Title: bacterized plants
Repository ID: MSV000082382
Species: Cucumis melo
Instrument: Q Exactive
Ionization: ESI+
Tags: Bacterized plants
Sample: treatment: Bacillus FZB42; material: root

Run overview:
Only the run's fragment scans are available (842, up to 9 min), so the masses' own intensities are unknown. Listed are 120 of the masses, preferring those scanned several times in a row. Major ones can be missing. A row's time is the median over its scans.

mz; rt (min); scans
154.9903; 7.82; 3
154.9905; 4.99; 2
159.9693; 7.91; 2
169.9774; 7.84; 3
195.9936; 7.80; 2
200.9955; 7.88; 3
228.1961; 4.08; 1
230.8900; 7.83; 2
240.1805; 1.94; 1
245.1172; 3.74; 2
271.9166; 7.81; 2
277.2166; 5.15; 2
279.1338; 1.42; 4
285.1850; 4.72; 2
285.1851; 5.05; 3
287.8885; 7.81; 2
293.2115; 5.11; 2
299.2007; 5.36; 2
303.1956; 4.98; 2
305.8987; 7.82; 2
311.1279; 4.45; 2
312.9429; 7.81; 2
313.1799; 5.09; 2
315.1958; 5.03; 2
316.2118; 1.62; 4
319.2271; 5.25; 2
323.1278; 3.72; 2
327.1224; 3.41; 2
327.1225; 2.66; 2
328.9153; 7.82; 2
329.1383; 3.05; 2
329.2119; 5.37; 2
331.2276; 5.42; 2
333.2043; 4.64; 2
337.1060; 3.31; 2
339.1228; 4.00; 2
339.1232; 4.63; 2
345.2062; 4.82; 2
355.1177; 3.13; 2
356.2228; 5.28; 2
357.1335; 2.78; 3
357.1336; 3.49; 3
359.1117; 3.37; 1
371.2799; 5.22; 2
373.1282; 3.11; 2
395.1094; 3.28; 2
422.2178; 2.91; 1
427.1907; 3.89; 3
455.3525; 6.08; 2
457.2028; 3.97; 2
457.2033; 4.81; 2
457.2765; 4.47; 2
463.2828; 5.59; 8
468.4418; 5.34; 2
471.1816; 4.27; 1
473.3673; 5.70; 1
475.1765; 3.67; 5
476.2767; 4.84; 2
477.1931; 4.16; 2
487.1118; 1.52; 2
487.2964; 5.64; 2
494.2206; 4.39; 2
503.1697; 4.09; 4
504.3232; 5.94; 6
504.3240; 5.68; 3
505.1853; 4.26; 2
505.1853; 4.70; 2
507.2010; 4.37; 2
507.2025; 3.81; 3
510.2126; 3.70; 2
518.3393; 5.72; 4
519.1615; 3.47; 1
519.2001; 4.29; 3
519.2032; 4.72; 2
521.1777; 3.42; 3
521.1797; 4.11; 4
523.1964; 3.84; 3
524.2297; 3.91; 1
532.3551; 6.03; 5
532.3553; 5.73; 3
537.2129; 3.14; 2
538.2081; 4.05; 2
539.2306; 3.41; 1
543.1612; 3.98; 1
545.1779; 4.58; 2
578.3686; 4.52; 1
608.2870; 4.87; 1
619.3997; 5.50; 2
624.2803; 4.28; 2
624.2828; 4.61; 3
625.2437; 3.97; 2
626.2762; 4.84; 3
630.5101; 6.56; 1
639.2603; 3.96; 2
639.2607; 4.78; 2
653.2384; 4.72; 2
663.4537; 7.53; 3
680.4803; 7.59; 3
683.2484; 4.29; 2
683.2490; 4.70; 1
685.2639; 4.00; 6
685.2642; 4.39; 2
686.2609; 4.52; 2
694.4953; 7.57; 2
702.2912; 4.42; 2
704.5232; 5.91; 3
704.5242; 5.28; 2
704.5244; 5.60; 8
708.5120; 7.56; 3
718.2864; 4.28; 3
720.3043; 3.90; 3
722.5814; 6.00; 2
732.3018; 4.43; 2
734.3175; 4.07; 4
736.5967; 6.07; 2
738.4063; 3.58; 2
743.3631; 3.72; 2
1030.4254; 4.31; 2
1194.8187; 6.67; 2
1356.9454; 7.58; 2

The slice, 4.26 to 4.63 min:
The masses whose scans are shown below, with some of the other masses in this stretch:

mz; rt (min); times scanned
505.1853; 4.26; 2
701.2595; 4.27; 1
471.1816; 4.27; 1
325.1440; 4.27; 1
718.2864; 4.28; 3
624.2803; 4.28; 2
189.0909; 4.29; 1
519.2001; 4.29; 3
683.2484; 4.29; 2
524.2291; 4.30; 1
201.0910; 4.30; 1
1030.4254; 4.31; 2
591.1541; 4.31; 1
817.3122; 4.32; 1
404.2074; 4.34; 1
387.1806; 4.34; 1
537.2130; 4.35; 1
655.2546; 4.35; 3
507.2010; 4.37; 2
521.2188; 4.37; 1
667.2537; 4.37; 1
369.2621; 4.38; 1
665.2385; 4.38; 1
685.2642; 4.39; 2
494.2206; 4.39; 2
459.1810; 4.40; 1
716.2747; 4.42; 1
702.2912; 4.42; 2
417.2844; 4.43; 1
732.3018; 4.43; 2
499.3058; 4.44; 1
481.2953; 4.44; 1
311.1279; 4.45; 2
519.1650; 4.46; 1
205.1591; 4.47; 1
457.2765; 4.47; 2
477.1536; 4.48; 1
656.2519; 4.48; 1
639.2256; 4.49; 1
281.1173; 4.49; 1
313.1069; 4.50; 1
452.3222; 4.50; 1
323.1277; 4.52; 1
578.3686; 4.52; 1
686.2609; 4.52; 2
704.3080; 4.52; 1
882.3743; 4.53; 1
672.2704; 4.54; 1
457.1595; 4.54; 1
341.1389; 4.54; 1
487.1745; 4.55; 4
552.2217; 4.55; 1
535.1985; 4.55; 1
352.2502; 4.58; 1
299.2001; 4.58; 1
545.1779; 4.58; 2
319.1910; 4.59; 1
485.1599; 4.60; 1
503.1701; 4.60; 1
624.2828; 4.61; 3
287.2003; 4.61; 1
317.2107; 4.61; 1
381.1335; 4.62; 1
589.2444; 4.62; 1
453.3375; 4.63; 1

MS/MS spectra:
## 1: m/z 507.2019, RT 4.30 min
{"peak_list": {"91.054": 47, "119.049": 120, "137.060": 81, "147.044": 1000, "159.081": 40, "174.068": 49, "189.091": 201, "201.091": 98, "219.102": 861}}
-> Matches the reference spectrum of Lariciresinol p-coumarate. Formula C29H30O8, ion [M+H]+, structure COc1cc(CC2COC(c3ccc(O)c(OC)c3)C2COC(=O)C=Cc2ccc(O)cc2)ccc1O. Compound class: Lignans, neolignans and related compounds > Furanoid lignans.
Annotated peaks: 91.054 = C7H7+ benzyl/tropylium | 119.049 = C8H7O+ (piece *C=Cc1ccc(O)cc1) | 137.060 = C8H9O2+ (piece *Cc1ccc(O)c(OC)c1) | 147.044 = C9H7O2+ coumaroyl acylium | 159.081 = C11H11O+ | 189.091 = C12H13O2+ | 201.091 = C13H13O2+ | 219.102 = C13H15O3+

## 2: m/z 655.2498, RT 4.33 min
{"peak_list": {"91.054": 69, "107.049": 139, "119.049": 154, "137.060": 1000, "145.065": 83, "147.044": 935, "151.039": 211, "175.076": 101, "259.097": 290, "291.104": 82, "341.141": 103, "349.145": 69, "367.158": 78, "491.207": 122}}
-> Small ions: 107.049 C7H7O+, 91.054 C7H7+. Tentative formulas, best first: C33H39N2O12+ 0.15.

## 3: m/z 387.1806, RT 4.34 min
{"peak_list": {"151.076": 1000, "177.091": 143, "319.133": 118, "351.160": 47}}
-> Tentatively Arctigenin methyl ether, COc1ccc(CC2COC(=O)C2Cc2ccc(OC)c(OC)c2)cc1OC (C22H26O6, [M+H]+). Likely class: Furanoid lignans.
Annotated peaks: 151.076 = C9H11O2+ | 177.091 = C11H13O2+ | 319.133 = C21H19O3+ | 351.160 = C22H23O4+ (2 H2O lost)
Possible structures for C22H26O6 [M+H]+ (probability): 53% Arctigenin methyl ether, COc1ccc(CC2COC(=O)C2Cc2ccc(OC)c(OC)c2)cc1OC | 47% other

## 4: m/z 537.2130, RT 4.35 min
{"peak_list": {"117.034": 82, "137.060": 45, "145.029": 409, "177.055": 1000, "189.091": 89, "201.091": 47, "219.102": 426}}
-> Level 3: related to the [M+H]+ ion of 4-(acetyloxy)-2,3-bis[(4-hydroxy-3-methoxyphenyl)methyl]butyl (2E)-3-(4-hydroxy-3-methoxyphenyl)prop-2-enoate, COc1cc(C=CC(=O)OCC(Cc2ccc(O)c(OC)c2)C(COC(C)=O)Cc2ccc(O)c(OC)c2)ccc1O, with -C2H4O (-44.0262 Da). Likely C30H32O9, observed as [M+H]+. The link is tentative.
Annotated peaks: 117.034 = C8H5O+ | 137.060 = C8H9O2+ | 145.029 = C9H5O2+ | 177.055 = C10H9O3+ | 189.091 = C12H13O2+

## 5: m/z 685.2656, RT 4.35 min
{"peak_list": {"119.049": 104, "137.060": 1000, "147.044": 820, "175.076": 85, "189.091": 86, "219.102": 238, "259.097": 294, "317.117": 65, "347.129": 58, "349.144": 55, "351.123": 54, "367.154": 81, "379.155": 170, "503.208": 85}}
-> Likely formula C39H40O11 ([M+H]+, ion C39H41O11+).
Annotated peaks: 119.049 = C8H7O+ | 137.060 = C8H9O2+ | 147.044 = C9H7O2+ | 175.076 = C11H11O2+ | 189.091 = C12H13O2+ | 219.102 = C13H15O3+ | 259.097 = C15H15O4+ | 317.117 = C21H17O3+ | 347.129 = C22H19O4+ | 349.144 = C22H21O4+ | 351.123 = C21H19O5+ | 367.154 = C22H23O5+ | 379.155 = C23H23O5+ | 503.208 = C30H31O7+

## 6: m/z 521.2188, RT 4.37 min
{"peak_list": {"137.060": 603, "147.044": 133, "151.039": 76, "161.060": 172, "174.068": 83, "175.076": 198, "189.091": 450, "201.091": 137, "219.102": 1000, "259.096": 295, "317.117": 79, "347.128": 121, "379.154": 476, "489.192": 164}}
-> Tentative composition C30H33O8+.
Annotated peaks: 137.060 = C8H9O2+ | 147.044 = C9H7O2+ | 151.039 = C8H7O3+ | 161.060 = C10H9O2+ | 175.076 = C11H11O2+ | 189.091 = C12H13O2+ | 201.091 = C13H13O2+ | 219.102 = C13H15O3+ | 259.096 = C15H15O4+ | 317.117 = C21H17O3+ | 347.128 = C22H19O4+ | 379.154 = C23H23O5+ | 489.192 = C29H29O7+ (CH4O lost)

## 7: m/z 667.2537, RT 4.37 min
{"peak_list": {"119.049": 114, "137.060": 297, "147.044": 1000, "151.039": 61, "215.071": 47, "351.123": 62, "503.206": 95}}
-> The ion is C39H39O10+. This ion alone may not settle the call.
Annotated peaks: 119.049 = C8H7O+ | 137.060 = C8H9O2+ | 147.044 = C9H7O2+ | 151.039 = C8H7O3+ | 215.071 = C13H11O3+ | 351.123 = C21H19O5+ | 503.206 = C30H31O7+

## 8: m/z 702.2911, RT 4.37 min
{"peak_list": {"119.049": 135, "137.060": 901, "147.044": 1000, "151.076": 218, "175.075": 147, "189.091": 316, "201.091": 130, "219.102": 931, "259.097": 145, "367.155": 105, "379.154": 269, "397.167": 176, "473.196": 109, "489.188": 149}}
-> Elutes with scan 5, and together they fit one molecule, C39H40O11, as [M+H]+ there and [M+NH4]+ here. The ion is then C39H44NO11+.
Annotated peaks: 119.049 = C8H7O+ | 137.060 = C8H9O2+ | 147.044 = C9H7O2+ | 151.076 = C9H11O2+ | 175.075 = C11H11O2+ | 189.091 = C12H13O2+ | 201.091 = C13H13O2+ | 219.102 = C13H15O3+ | 259.097 = C15H15O4+ | 367.155 = C22H23O5+ | 379.154 = C23H23O5+ | 397.167 = C26H23NO3+• | 473.196 = C29H29O6+

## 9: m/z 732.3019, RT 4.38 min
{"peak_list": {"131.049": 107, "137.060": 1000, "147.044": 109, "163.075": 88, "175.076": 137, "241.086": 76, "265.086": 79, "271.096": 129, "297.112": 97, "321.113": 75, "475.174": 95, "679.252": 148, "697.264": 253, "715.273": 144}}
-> Likely formula C40H42O12 ([M+NH4]+, ion C40H46NO12+). Likely class: Furanoid lignans.
Annotated peaks: 131.049 = C9H7O+ | 137.060 = C8H9O2+ | 147.044 = C9H7O2+ | 163.075 = C10H11O2+ | 175.076 = C11H11O2+ | 241.086 = C15H13O3+ | 265.086 = C17H13O3+ | 271.096 = C16H15O4+ | 297.112 = C18H17O4+ | 321.113 = C20H17O4+ | 475.174 = C28H27O7+ | 679.252 = C40H39O10+ (2 H2O + NH3 lost) | 697.264 = C40H41O11+ (H2O + NH3 lost) | 715.273 = C40H43O12+ (NH3 lost)

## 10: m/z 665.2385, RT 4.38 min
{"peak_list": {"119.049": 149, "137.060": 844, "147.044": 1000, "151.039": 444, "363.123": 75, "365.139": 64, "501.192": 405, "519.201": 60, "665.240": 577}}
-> Tentative composition C39H37O10+.
Annotated peaks: 119.049 = C8H7O+ | 137.060 = C8H9O2+ | 147.044 = C9H7O2+ | 151.039 = C8H7O3+ | 363.123 = C22H19O5+ | 365.139 = C22H21O5+ | 501.192 = C30H29O7+ | 519.201 = C30H31O8+ | 665.240 = precursor

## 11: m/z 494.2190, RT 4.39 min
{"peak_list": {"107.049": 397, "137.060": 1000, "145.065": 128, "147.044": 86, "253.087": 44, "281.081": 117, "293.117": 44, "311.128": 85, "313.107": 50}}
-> Small ions: 107.049 C7H7O+. Tentative formulas, best first: C28H32NO7+ 0.49.

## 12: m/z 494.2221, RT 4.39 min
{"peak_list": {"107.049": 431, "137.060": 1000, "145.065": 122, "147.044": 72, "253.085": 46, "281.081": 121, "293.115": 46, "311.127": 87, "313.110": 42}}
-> Small ions: 107.049 C7H7O+.

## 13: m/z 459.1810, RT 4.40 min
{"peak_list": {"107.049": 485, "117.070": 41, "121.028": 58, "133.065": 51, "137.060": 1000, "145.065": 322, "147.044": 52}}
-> Tentative composition C28H27O6+.
Annotated peaks: 107.049 = C7H7O+ | 117.070 = C9H9+ | 121.028 = C7H5O2+ | 133.065 = C9H9O+ | 137.060 = C8H9O2+ | 145.065 = C10H9O+ | 147.044 = C9H7O2+

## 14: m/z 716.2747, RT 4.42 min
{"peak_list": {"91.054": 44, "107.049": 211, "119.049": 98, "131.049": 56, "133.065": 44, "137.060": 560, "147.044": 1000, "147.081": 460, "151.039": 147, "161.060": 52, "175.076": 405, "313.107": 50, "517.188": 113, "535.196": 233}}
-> Small ions: 107.049 C7H7O+. Tentative formulas, best first: C30H47NNaO17+ 0.16. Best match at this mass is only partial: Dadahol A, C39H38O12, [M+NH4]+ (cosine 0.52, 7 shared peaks).

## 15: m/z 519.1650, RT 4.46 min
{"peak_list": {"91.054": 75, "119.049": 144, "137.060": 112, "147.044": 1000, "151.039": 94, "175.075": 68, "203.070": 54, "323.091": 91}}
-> Tentative composition C29H27O9+.
Annotated peaks: 91.054 = C7H7+ | 119.049 = C8H7O+ | 137.060 = C8H9O2+ | 147.044 = C9H7O2+ | 151.039 = C8H7O3+ | 175.075 = C11H11O2+ | 203.070 = C12H11O3+ | 323.091 = C19H15O5+

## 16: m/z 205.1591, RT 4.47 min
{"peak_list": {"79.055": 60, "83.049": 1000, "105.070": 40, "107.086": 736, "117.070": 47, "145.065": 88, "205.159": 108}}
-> The ion is C14H21O+.
Annotated peaks: 79.055 = C6H7+ | 83.049 = C5H7O+ | 105.070 = C8H9+ | 107.086 = C8H11+ (C6H10O lost) | 117.070 = C9H9+ (C5H12O lost) | 205.159 = precursor

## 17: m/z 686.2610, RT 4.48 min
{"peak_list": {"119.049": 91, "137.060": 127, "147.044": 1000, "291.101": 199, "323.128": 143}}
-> Likely formula C38H36O11 ([M+NH4]+, ion C38H40NO11+).
Annotated peaks: 119.049 = C8H7O+ | 137.060 = C8H9O2+ | 147.044 = C9H7O2+ | 291.101 = C19H15O3+ | 323.128 = C20H19O4+

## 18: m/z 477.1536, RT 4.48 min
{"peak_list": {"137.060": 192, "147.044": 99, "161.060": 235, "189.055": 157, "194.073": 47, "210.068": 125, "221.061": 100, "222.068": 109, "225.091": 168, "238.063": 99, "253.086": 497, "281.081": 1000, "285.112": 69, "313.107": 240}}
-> Tentative formulas, best first: C27H25O8+ 0.30.

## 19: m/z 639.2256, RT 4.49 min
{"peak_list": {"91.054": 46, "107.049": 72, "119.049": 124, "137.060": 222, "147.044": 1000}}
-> Small ions: 107.049 C7H7O+. Tentative formulas, best first: C28H40NaO15+ 0.08.

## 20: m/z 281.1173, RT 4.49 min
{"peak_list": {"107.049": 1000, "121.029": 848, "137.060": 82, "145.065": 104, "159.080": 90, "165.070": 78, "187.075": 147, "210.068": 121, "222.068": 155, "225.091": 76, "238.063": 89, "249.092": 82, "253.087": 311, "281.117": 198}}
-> The ion is C18H17O3+.
Annotated peaks: 107.049 = C7H7O+ | 121.029 = C7H5O2+ | 137.060 = C8H9O2+ | 145.065 = C10H9O+ | 159.080 = C11H11O+ | 165.070 = C13H9+ | 187.075 = C12H11O2+ (C6H6O lost) | 210.068 = C14H10O2+• | 222.068 = C15H10O2+• | 225.091 = C15H13O2+ (C3H4O lost) | 249.092 = C17H13O2+ (CH4O lost) | 253.087 = C16H13O3+ (C2H4 lost) | 281.117 = precursor

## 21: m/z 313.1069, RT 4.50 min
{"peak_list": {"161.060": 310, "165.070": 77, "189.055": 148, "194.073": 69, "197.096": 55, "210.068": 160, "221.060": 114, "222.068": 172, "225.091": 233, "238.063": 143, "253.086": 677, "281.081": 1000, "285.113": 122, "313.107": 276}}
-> The ion is C18H17O5+.
Annotated peaks: 161.060 = C10H9O2+ | 165.070 = C13H9+ | 189.055 = C11H9O3+ | 197.096 = C14H13O+ | 210.068 = C14H10O2+• | 221.060 = C15H9O2+ (C3H8O3 lost) | 222.068 = C15H10O2+• | 225.091 = C15H13O2+ (C3H4O3 lost) | 238.063 = C15H10O3+• | 253.086 = C16H13O3+ (C2H4O2 lost) | 281.081 = C17H13O4+ (CH4O lost) | 285.113 = C17H17O4+ (CO lost) | 313.107 = precursor

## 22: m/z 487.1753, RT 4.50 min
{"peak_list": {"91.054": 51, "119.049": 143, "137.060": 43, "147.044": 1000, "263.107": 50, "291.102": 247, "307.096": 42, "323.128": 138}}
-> Tentative formulas, best first: C29H27O7+ 0.80; C21H31N2O9S+ 0.17. Assuming C29H27O7+: peaks explained: 323.128 C20H19O4+, 307.096 C19H15O4+, 291.102 C19H15O3+, 263.107 C18H15O2+, 147.044 C9H7O2+, 137.060 C8H9O2+, 119.049 C8H7O+, 91.054 C7H7+.

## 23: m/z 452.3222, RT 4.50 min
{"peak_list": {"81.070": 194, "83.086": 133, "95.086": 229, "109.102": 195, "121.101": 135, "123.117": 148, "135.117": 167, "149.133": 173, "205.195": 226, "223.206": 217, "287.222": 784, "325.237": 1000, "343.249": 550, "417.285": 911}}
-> Likely formula C22H42O8 ([M+NH4]+, ion C22H46NO8+). Likely class: Glycerolipids.
Annotated peaks: 81.070 = C6H9+ | 83.086 = C6H11+ | 95.086 = C7H11+ | 109.102 = C8H13+ | 121.101 = C9H13+ | 123.117 = C9H15+ | 135.117 = C10H15+ | 149.133 = C11H17+ | 205.195 = C15H25+ | 223.206 = C15H27O+ | 287.222 = C16H31O4+ | 325.237 = C19H33O4+ | 343.249 = C19H35O5+ | 417.285 = C22H41O7+ (H2O + NH3 lost)
Possible structures for C22H42O8 [M+NH4]+ (probability): 7% bis(1,3-dihydroxypropan-2-yl) hexadecanedioate, O=C(CCCCCCCCCCCCCCC(=O)OC(CO)CO)OC(CO)CO | 5% O=C(CCCCCCCCCCCCCCC(=O)OCC(O)CO)OCC(O)CO (in silico) | 88% other

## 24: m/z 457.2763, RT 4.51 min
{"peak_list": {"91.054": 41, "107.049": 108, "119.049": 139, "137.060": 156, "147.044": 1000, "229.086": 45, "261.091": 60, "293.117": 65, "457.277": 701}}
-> Appears at about the same time as scan 23, and the two masses fit one molecule, C22H42O8, as [M+NH4]+ there and [M+Na]+ here. So this ion is probably C22H42NaO8+.
Annotated peaks: 91.054 = C7H7+ | 107.049 = C7H7O+ | 119.049 = C8H7O+ | 137.060 = C8H9O2+ | 147.044 = C9H7O2+ | 457.277 = precursor

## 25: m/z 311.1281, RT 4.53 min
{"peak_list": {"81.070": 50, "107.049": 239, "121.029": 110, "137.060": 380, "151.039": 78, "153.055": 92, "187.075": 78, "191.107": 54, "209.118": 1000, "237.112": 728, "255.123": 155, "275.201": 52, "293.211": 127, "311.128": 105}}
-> Tentative composition C19H19O4+.

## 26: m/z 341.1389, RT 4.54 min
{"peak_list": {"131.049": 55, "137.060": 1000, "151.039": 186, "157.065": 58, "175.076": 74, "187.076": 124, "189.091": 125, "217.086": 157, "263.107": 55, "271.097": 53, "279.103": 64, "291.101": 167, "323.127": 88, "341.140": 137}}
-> The ion is C20H21O5+.
Annotated peaks: 131.049 = C9H7O+ | 137.060 = C8H9O2+ | 151.039 = C8H7O3+ | 157.065 = C11H9O+ | 175.076 = C11H11O2+ | 187.076 = C12H11O2+ | 189.091 = C12H13O2+ | 217.086 = C13H13O3+ | 263.107 = C18H15O2+ (C2H6O3 lost) | 271.097 = C16H15O4+ (C4H6O lost) | 279.103 = C18H15O3+ (C2H6O2 lost) | 291.101 = C19H15O3+ | 323.127 = C20H19O4+ (H2O lost) | 341.140 = precursor

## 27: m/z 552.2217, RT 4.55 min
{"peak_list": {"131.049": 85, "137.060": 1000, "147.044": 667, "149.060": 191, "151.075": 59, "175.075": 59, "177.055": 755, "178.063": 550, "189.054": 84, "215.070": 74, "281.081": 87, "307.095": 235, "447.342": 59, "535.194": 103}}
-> Precursor loses NH3 to 535.194. Tentative formulas, best first: C22H38N3O11S+ 0.20; C28H35NNaO9+ 0.11.

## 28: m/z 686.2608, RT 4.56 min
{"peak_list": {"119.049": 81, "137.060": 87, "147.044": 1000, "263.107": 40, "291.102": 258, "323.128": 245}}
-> Likely formula C38H36O11 ([M+NH4]+, ion C38H40NO11+).
Annotated peaks: 119.049 = C8H7O+ | 137.060 = C8H9O2+ | 147.044 = C9H7O2+ | 263.107 = C18H15O2+ | 291.102 = C19H15O3+ | 323.128 = C20H19O4+

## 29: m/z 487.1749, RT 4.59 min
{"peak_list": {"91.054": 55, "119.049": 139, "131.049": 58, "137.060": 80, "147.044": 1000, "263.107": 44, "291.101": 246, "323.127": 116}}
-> Tentative formulas, best first: C29H27O7+ 0.62; C21H31N2O9S+ 0.17. Assuming C29H27O7+: peaks explained: 323.127 C20H19O4+, 291.101 C19H15O3+, 263.107 C18H15O2+, 147.044 C9H7O2+, 137.060 C8H9O2+, 131.049 C9H7O+, 119.049 C8H7O+, 91.054 C7H7+.

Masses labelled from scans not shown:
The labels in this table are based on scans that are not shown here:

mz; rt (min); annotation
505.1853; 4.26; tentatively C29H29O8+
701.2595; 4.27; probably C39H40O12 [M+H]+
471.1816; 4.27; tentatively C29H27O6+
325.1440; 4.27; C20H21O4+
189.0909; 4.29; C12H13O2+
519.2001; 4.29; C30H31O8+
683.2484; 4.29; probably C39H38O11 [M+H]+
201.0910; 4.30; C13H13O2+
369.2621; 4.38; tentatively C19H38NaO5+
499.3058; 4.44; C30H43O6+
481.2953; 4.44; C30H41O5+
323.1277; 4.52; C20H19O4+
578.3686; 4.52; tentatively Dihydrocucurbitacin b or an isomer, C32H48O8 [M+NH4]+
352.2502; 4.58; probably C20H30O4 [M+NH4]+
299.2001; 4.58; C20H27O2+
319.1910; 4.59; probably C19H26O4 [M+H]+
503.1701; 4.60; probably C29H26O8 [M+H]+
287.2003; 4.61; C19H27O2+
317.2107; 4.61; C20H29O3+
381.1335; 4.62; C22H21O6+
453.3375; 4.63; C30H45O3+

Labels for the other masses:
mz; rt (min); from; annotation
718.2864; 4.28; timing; probably [M+NH4]+ of the molecule that gives 701.2595 (C39H40O12)
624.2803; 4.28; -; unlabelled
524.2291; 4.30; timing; probably [M+NH4]+ of the molecule that gives 507.2010 (putatively Lariciresinol p-coumarate)
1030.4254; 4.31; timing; probably [2M+NH4]+ of the molecule that gives 507.2010 (putatively Lariciresinol p-coumarate)
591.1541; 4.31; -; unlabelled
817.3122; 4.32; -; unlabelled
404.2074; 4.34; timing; probably [M+NH4]+ of the molecule that gives 387.1806 (tentatively Arctigenin methyl ether)
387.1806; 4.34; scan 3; tentatively Arctigenin methyl ether, C22H26O6 [M+H]+
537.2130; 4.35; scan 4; probably C30H32O9 [M+H]+
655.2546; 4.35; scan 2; unlabelled
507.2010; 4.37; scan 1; putatively Lariciresinol p-coumarate, C29H30O8 [M+H]+
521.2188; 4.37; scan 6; tentatively C30H33O8+
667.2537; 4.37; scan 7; probably C39H39O10+
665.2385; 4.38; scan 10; tentatively C39H37O10+
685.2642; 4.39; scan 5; probably C39H40O11 [M+H]+
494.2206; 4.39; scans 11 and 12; unlabelled
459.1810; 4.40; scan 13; tentatively C28H27O6+
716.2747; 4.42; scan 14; unlabelled
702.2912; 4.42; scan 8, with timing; probably [M+NH4]+ of the molecule that gives 685.2642 (C39H40O11)
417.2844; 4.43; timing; probably [M+H-H2O]+ of the molecule that gives 452.3222 (C22H42O8)
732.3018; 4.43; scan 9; probably C40H42O12 [M+NH4]+
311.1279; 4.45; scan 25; tentatively C19H19O4+
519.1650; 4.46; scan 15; tentatively C29H27O9+
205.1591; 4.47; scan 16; C14H21O+
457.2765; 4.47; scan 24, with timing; probably [M+Na]+ of the molecule that gives 452.3222 (C22H42O8)
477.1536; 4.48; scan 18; unlabelled
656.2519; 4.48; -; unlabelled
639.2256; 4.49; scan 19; unlabelled
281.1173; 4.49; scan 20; C18H17O3+
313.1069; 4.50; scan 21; C18H17O5+
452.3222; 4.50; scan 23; probably C22H42O8 [M+NH4]+
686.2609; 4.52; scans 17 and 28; probably C38H36O11 [M+NH4]+
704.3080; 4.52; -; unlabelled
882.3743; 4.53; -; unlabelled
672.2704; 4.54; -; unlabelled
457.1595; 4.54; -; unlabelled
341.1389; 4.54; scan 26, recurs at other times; C20H21O5+ (perhaps background, or a peak's tail)
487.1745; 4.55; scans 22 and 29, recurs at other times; unlabelled (perhaps background, or a peak's tail)
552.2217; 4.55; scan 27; unlabelled
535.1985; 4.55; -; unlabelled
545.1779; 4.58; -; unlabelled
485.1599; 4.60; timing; probably [M+H-H2O]+ of the molecule that gives 503.1701 (C29H26O8)
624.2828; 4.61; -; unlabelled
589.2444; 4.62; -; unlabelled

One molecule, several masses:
- At 4.27 min, 2 masses probably come from one molecule, C39H40O12: 701.2595 [M+H]+ and 718.2864 [M+NH4]+.
- At 4.34 min, 2 masses probably come from one molecule, tentatively Arctigenin methyl ether (C22H26O6): 387.1806 [M+H]+ and 404.2074 [M+NH4]+.
- At 4.37 min, 3 masses probably come from one molecule, putatively Lariciresinol p-coumarate (C29H30O8): 507.2010 [M+H]+, 524.2291 [M+NH4]+ and 1030.4254 [2M+NH4]+.
- At 4.39 min, 2 masses probably come from one molecule, C39H40O11: 685.2642 [M+H]+ and 702.2912 [M+NH4]+.
- At 4.50 min, 3 masses probably come from one molecule, C22H42O8: 452.3222 [M+NH4]+, 457.2765 [M+Na]+ and 417.2844 [M+H-H2O]+.
- At 4.60 min, 2 masses probably come from one molecule, C29H26O8: 503.1701 [M+H]+ and 485.1599 [M+H-H2O]+.